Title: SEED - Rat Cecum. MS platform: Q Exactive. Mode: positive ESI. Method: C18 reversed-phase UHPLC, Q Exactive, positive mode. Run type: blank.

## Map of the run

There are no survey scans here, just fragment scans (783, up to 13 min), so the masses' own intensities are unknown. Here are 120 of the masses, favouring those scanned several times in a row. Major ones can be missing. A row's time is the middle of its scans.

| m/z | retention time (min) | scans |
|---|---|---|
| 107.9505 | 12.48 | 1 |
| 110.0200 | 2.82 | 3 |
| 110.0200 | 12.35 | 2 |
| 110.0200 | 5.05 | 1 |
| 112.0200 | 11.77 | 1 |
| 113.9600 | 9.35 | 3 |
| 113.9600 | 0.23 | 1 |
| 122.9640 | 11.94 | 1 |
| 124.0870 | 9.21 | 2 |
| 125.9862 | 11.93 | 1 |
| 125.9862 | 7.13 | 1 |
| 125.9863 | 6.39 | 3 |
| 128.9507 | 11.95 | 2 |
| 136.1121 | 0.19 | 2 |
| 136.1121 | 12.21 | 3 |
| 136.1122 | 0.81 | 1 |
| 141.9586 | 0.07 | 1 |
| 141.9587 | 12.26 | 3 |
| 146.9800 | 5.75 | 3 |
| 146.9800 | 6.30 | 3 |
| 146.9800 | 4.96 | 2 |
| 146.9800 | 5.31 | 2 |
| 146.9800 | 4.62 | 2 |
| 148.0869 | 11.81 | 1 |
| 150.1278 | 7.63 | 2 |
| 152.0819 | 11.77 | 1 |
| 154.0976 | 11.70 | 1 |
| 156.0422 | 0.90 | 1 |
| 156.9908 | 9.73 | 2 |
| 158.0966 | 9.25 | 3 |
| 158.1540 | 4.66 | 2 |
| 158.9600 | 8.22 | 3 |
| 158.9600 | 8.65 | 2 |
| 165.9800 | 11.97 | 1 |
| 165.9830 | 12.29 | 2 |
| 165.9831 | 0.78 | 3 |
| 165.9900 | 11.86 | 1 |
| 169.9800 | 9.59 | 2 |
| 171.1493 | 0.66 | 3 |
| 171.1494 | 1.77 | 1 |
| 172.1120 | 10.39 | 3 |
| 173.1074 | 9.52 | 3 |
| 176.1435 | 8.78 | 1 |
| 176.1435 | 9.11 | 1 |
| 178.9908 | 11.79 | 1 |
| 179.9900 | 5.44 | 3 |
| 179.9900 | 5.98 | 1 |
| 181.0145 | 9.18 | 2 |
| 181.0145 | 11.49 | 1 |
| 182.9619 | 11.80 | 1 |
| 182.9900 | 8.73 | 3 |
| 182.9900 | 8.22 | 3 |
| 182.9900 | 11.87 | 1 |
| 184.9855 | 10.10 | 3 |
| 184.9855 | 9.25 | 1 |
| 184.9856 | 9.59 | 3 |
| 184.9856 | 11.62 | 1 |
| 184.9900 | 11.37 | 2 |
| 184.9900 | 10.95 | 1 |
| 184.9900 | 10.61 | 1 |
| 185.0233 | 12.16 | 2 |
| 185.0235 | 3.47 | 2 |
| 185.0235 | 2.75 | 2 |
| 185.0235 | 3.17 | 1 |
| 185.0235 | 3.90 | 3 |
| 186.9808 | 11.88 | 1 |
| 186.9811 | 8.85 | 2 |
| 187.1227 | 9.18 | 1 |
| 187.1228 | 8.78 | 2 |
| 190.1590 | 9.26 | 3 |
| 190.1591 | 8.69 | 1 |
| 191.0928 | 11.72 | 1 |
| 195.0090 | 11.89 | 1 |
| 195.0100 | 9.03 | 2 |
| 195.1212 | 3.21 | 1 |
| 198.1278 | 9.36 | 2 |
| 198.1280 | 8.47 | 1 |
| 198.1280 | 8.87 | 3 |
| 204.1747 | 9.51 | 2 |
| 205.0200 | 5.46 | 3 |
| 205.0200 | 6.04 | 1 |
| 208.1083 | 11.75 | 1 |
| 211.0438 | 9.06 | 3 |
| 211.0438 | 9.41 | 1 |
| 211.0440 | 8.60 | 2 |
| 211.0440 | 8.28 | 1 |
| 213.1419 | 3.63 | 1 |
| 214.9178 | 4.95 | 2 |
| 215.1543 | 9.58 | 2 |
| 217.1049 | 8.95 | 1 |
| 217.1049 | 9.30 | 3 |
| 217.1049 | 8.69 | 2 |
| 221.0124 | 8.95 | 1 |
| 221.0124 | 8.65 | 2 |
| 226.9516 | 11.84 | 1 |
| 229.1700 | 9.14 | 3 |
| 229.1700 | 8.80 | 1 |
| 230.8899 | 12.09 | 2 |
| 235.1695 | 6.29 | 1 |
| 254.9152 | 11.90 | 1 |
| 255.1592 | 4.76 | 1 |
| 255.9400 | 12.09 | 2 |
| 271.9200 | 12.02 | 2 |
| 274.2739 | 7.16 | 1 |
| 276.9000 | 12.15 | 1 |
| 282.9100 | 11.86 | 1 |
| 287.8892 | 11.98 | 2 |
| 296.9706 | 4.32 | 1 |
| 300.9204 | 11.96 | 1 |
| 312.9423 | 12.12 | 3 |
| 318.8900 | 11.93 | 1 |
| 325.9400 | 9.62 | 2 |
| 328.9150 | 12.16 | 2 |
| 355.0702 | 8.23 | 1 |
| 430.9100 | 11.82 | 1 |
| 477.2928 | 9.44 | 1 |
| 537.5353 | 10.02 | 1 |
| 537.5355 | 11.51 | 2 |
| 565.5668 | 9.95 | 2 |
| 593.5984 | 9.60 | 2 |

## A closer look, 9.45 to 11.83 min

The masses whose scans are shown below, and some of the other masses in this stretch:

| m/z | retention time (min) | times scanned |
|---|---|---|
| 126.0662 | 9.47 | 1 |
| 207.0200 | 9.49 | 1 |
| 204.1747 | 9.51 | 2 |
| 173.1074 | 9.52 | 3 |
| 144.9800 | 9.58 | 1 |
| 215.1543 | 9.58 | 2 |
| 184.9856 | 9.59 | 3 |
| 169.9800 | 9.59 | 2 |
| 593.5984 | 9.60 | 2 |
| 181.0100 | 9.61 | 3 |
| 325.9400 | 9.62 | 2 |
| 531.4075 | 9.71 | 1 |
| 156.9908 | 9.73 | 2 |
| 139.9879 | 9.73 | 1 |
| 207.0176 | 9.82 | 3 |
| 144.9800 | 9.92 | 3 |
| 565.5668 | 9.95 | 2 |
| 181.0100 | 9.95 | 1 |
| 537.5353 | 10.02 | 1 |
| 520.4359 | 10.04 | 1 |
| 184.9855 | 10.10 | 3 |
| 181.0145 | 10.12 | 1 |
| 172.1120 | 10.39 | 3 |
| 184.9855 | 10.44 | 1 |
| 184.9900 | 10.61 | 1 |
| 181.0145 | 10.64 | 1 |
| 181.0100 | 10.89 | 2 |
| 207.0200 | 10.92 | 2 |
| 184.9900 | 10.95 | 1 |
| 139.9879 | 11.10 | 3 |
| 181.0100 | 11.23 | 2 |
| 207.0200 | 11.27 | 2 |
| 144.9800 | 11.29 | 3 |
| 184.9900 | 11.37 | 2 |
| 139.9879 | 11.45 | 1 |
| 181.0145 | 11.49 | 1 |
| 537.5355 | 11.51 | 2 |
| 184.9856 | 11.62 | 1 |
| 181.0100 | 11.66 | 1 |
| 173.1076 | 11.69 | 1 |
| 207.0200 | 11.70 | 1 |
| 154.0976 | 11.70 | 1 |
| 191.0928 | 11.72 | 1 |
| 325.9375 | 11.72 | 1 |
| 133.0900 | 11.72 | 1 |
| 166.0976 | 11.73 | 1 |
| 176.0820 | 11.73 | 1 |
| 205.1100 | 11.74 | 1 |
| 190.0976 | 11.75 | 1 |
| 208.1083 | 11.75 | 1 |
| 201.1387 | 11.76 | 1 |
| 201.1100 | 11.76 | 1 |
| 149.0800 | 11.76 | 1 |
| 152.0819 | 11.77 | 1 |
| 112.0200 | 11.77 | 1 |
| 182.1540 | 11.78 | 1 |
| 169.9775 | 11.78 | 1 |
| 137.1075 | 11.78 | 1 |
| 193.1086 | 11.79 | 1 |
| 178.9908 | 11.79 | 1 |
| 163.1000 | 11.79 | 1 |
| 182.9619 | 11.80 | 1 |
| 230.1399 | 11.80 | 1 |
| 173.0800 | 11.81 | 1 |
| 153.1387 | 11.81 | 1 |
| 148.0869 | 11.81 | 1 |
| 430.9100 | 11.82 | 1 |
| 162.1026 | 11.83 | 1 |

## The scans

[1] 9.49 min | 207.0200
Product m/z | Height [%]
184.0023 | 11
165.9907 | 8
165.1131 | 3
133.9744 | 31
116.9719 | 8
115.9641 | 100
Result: Likely inorganic or metal-containing ion. This scan alone may not settle the call.

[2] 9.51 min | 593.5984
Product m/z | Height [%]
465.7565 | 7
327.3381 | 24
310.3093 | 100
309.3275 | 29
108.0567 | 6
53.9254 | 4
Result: [M+H]+ of C38H76N2O2; probably CCCCCCCCCCCCCCCCCC(=O)NCCNC(=O)CCCCCCCCCCCCCCCCC or a near isomer.
Annotated peaks:
- 327.3381 C20H43N2O+
- 310.3093 C20H40NO+
- 309.3275 C20H41N2+

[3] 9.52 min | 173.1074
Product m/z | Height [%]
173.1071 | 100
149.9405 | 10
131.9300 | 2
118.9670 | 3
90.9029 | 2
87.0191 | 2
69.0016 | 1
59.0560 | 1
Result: Likely inorganic or metal-containing ion.

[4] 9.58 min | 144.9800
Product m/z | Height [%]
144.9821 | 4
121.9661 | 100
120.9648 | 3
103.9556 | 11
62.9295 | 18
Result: Likely inorganic or metal-containing ion. This scan alone may not settle the call.

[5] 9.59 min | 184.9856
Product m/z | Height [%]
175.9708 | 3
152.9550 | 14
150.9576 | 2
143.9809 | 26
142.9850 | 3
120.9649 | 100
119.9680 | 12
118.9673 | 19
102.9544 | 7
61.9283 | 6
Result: Likely inorganic or metal-containing ion.

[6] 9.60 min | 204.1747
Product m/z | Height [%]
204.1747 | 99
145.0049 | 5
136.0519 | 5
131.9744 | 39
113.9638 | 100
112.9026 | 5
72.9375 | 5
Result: Tentative composition C14H22N+. This scan alone may not settle the call. Much of the strong signal is not assigned to this ion.

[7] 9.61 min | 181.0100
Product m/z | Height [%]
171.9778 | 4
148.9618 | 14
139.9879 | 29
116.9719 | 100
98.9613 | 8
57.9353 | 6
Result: Likely inorganic or metal-containing ion.

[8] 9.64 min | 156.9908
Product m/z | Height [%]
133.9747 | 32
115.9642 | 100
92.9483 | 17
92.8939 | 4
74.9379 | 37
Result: Likely inorganic or metal-containing ion.

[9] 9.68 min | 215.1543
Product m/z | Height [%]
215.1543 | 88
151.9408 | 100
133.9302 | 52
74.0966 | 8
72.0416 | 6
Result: Tentative composition C14H19N2+. This ion alone may not settle the call. Much of the strong signal is not assigned to this ion.

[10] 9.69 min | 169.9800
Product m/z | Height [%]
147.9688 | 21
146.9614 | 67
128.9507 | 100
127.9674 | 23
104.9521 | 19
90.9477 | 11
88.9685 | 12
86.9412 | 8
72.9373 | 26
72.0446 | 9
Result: Likely inorganic or metal-containing ion.

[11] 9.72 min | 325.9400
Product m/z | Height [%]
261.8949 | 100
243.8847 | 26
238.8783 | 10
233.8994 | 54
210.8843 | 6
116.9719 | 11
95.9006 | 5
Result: Likely inorganic or metal-containing ion.

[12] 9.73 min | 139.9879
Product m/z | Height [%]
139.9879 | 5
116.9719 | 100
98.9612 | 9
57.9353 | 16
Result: Likely inorganic or metal-containing ion.

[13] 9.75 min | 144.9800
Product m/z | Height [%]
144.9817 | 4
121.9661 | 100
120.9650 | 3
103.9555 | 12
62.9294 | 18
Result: Likely inorganic or metal-containing ion. This scan alone may not settle the call.

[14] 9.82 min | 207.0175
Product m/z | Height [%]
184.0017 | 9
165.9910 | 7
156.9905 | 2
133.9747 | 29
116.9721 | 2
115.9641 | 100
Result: Likely inorganic or metal-containing ion.

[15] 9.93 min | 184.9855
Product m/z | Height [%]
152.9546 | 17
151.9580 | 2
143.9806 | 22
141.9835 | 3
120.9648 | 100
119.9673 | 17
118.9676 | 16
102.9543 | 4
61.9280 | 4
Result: Likely inorganic or metal-containing ion.

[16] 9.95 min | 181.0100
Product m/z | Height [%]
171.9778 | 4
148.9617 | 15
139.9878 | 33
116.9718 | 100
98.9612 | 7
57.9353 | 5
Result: Likely inorganic or metal-containing ion.

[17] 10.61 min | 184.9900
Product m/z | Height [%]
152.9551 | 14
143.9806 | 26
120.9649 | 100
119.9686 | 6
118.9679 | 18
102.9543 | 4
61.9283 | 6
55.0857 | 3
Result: Likely inorganic or metal-containing ion.

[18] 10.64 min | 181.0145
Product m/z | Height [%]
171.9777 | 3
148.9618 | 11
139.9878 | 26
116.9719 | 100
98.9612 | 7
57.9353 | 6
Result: Likely inorganic or metal-containing ion.

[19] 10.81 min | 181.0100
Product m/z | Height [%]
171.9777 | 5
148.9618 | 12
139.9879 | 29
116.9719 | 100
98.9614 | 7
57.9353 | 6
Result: Likely inorganic or metal-containing ion.

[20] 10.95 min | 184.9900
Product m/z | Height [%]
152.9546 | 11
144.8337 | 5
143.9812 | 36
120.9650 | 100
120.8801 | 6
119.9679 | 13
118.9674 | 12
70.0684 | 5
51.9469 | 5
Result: Likely inorganic or metal-containing ion.

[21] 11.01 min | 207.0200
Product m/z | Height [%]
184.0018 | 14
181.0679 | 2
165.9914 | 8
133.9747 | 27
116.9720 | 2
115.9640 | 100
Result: Likely inorganic or metal-containing ion. This scan alone may not settle the call.

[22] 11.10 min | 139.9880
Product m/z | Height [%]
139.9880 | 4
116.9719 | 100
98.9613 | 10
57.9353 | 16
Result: Likely inorganic or metal-containing ion.

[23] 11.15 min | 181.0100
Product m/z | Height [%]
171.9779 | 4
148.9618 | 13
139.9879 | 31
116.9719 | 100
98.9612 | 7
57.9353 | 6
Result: Likely inorganic or metal-containing ion.

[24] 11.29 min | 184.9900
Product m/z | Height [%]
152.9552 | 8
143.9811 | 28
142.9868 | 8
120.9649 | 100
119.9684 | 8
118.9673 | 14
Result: Likely inorganic or metal-containing ion.

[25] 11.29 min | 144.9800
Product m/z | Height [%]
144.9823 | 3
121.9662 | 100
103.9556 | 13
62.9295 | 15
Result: Likely inorganic or metal-containing ion. This scan alone may not settle the call.

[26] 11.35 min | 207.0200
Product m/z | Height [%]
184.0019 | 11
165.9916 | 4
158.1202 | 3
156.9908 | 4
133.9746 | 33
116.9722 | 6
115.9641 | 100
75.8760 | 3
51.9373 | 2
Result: Likely inorganic or metal-containing ion. This scan alone may not settle the call.

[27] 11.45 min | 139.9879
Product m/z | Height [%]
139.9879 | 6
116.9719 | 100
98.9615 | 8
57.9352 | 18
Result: Likely inorganic or metal-containing ion.

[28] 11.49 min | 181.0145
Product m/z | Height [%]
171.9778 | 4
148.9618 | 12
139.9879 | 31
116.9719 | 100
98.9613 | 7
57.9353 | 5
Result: Likely inorganic or metal-containing ion.

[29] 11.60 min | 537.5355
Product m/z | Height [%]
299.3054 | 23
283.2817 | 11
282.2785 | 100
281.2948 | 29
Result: [M+H]+ of C34H68N2O2; a weak lead is N-[2-(hexadecanoylamino)ethyl]hexadecanamide, CCCCCCCCCCCCCCCC(=O)NCCNC(=O)CCCCCCCCCCCCCCC or something close to it.
Annotated peaks:
- 299.3054 C18H39N2O+
- 282.2785 C18H36NO+
- 281.2948 C18H37N2+

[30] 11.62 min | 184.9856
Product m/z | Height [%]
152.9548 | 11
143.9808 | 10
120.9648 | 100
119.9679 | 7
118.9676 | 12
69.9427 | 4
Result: Likely inorganic or metal-containing ion.

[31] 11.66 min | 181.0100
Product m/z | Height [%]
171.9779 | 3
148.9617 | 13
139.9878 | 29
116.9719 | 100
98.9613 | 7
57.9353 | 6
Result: Likely inorganic or metal-containing ion.

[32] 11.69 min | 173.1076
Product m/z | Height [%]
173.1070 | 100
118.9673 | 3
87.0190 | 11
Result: Tentative composition C11H13N2+. This scan alone may not settle the call.

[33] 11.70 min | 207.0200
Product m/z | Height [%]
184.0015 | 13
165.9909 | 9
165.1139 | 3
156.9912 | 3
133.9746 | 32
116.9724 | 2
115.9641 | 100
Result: Likely inorganic or metal-containing ion. This scan alone may not settle the call.

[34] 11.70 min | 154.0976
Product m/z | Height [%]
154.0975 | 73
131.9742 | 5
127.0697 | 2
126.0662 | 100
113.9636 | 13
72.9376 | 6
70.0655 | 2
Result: Likely formula C7H11N3O ([M+H]+, ion C7H12N3O+).
Candidates for C7H11N3O [M+H]+, with the chance of each:
- 4-ethoxy-6-methylpyrimidin-2-amine, CCOc1cc(C)nc(N)n1, p=12%
- not listed, p=88%
Annotated peaks:
- 154.0975 C7H12N3O+ (precursor)
- 126.0662 C5H8N3O+ (C2H4 lost)

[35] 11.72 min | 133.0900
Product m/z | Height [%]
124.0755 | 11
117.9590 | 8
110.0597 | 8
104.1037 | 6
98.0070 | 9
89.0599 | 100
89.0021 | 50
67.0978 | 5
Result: Unassigned.

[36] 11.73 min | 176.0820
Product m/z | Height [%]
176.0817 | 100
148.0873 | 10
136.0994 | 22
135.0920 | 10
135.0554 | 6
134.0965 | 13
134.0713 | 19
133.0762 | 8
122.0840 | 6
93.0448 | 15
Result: Composition C9H10N3O+; not identified further.
Annotated peaks:
- 176.0817 C9H10N3O+ (precursor)
- 148.0873 C8H10N3+ (CO lost)
- 135.0554 C7H7N2O+ (C2H3N lost)
- 134.0713 C7H8N3+ (C2H2O lost)
- 133.0762 C8H9N2+ (HNCO lost)
- 122.0840 C7H10N2+•
- 93.0448 C5H5N2+ (C4H5NO lost)

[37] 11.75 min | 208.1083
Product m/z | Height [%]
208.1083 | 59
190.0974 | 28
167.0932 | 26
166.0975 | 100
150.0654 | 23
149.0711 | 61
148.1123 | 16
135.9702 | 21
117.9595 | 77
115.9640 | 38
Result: Tentative composition C10H14N3O2+.
Candidates for C10H13N3O2 [M+H]+, with the chance of each:
- N-(3-acetamido-5-aminophenyl)acetamide, CC(=O)Nc1cc(N)cc(NC(C)=O)c1, p=10%
- N-(3-acetamido-4-aminophenyl)acetamide, CC(=O)Nc1ccc(N)c(NC(C)=O)c1, p=5%
- N-(4-acetamido-3-aminophenyl)acetamide, CC(=O)Nc1ccc(NC(C)=O)c(N)c1, p=3%
- not listed, p=82%
Annotated peaks:
- 208.1083 C10H14N3O2+ (precursor)
- 190.0974 C10H12N3O+ (H2O lost)
- 167.0932 C9H13NO2+•
- 166.0975 C8H12N3O+ (C2H2O lost)
- 150.0654 C7H8N3O+ (C3H6O lost)
- 149.0711 C8H9N2O+ (C2H5NO lost)

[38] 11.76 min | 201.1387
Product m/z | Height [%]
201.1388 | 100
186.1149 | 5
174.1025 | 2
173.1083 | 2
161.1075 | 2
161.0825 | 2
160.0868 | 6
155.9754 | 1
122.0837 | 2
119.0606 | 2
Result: Tentative composition C13H17N2+. This scan alone may not settle the call.

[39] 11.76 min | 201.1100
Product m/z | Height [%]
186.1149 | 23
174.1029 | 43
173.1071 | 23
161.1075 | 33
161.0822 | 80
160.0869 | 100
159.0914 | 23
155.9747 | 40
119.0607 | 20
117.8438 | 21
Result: Unassigned.

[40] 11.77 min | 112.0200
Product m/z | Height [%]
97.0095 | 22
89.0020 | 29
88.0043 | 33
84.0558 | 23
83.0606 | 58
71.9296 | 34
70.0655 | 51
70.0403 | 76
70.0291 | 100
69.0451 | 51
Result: Unknown.

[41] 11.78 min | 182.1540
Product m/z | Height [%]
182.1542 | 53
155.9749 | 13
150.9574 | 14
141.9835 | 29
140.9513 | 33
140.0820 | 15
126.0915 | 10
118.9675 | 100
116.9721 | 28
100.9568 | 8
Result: Likely inorganic or metal-containing ion. This scan alone may not settle the call.

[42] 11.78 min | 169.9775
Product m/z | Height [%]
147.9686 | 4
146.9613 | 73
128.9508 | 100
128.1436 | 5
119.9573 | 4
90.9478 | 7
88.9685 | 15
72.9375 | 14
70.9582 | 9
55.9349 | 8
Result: Likely inorganic or metal-containing ion.

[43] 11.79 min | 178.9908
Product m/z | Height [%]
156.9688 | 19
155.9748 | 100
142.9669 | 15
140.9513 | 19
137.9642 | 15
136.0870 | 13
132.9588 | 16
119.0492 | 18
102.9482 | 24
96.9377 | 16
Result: Likely inorganic or metal-containing ion.

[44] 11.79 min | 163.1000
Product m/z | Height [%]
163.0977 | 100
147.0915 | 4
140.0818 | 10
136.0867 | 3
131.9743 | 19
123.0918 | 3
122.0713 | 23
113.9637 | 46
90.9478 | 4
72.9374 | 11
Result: Unassigned.

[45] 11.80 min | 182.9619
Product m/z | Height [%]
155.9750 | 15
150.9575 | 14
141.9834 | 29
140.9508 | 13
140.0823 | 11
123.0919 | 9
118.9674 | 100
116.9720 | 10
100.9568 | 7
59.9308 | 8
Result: Likely inorganic or metal-containing ion.

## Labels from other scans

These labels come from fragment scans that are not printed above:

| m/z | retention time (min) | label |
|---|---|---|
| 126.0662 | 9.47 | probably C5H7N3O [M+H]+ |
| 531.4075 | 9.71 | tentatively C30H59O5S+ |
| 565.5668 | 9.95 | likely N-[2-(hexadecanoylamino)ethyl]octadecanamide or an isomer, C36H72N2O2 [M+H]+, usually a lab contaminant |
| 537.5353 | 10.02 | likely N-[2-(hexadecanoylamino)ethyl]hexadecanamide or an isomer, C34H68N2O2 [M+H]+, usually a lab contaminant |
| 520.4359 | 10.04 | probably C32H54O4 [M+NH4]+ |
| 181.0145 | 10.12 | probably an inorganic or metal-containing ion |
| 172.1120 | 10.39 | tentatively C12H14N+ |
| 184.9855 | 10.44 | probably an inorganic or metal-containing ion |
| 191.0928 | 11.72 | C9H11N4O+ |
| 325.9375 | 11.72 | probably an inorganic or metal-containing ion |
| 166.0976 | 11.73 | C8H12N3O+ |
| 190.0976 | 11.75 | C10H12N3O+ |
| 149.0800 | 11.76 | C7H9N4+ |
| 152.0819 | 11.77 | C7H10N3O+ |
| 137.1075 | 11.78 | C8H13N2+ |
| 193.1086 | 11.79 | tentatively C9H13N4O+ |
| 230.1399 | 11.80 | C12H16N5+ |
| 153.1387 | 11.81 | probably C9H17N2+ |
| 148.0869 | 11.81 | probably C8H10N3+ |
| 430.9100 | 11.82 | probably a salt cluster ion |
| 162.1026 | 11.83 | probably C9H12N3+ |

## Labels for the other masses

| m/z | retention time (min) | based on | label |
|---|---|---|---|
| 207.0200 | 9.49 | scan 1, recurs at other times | probably an inorganic or metal-containing ion (perhaps background, or a peak's tail) |
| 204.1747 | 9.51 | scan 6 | tentatively C14H22N+ (the spectrum may be mixed) |
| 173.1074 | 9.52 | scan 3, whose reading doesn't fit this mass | not assigned |
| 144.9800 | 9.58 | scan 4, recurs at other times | probably an inorganic or metal-containing ion (perhaps background, or a peak's tail) |
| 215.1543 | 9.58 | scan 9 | tentatively C14H19N2+ (the spectrum may be mixed) |
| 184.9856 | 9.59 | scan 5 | probably an inorganic or metal-containing ion |
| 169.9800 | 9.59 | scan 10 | probably an inorganic or metal-containing ion |
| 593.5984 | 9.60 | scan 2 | likely CCCCCCCCCCCCCCCCCC(=O)NCCNC(=O)CCCCCCCCCCCCCCCCC or an isomer, C38H76N2O2 [M+H]+, usually a lab contaminant |
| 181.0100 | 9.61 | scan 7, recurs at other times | probably an inorganic or metal-containing ion (perhaps background, or a peak's tail) |
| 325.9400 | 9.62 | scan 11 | probably an inorganic or metal-containing ion |
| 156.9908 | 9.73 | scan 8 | probably an inorganic or metal-containing ion |
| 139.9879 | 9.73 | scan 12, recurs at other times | probably an inorganic or metal-containing ion (perhaps background, or a peak's tail) |
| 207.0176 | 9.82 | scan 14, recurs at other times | probably an inorganic or metal-containing ion (perhaps background, or a peak's tail) |
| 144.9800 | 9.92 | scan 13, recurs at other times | probably an inorganic or metal-containing ion (perhaps background, or a peak's tail) |
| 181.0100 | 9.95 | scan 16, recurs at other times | probably an inorganic or metal-containing ion (perhaps background, or a peak's tail) |
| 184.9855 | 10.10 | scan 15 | probably an inorganic or metal-containing ion |
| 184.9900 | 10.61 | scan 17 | probably an inorganic or metal-containing ion |
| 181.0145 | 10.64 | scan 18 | probably an inorganic or metal-containing ion |
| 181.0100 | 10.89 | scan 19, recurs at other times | probably an inorganic or metal-containing ion (perhaps background, or a peak's tail) |
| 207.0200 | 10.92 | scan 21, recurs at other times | probably an inorganic or metal-containing ion (perhaps background, or a peak's tail) |
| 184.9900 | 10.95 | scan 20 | probably an inorganic or metal-containing ion |
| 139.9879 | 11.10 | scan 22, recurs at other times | probably an inorganic or metal-containing ion (perhaps background, or a peak's tail) |
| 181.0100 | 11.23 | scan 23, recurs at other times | probably an inorganic or metal-containing ion (perhaps background, or a peak's tail) |
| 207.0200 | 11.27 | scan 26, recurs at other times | probably an inorganic or metal-containing ion (perhaps background, or a peak's tail) |
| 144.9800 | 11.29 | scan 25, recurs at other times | probably an inorganic or metal-containing ion (perhaps background, or a peak's tail) |
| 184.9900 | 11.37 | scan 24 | probably an inorganic or metal-containing ion |
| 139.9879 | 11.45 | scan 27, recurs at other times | probably an inorganic or metal-containing ion (perhaps background, or a peak's tail) |
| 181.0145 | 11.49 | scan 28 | probably an inorganic or metal-containing ion |
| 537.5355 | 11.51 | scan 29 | tentatively N-[2-(hexadecanoylamino)ethyl]hexadecanamide or an isomer, C34H68N2O2 [M+H]+, usually a lab contaminant |
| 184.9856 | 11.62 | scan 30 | probably an inorganic or metal-containing ion |
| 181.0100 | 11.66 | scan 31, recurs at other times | probably an inorganic or metal-containing ion (perhaps background, or a peak's tail) |
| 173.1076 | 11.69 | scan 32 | tentatively C11H13N2+ |
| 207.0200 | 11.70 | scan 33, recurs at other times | probably an inorganic or metal-containing ion (perhaps background, or a peak's tail) |
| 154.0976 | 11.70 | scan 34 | probably C7H11N3O [M+H]+ |
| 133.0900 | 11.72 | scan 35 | not assigned |
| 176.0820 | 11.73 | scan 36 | C9H10N3O+ |
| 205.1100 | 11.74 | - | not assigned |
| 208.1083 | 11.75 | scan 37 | tentatively C10H14N3O2+ |
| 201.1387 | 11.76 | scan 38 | tentatively C13H17N2+ |
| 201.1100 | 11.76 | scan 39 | not assigned |
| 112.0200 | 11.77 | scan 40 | not assigned |
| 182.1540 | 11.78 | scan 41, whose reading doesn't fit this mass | not assigned |
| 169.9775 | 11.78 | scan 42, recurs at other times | probably an inorganic or metal-containing ion (perhaps background, or a peak's tail) |
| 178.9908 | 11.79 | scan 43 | probably an inorganic or metal-containing ion |
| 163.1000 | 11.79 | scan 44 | not assigned |
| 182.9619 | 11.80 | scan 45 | probably an inorganic or metal-containing ion |
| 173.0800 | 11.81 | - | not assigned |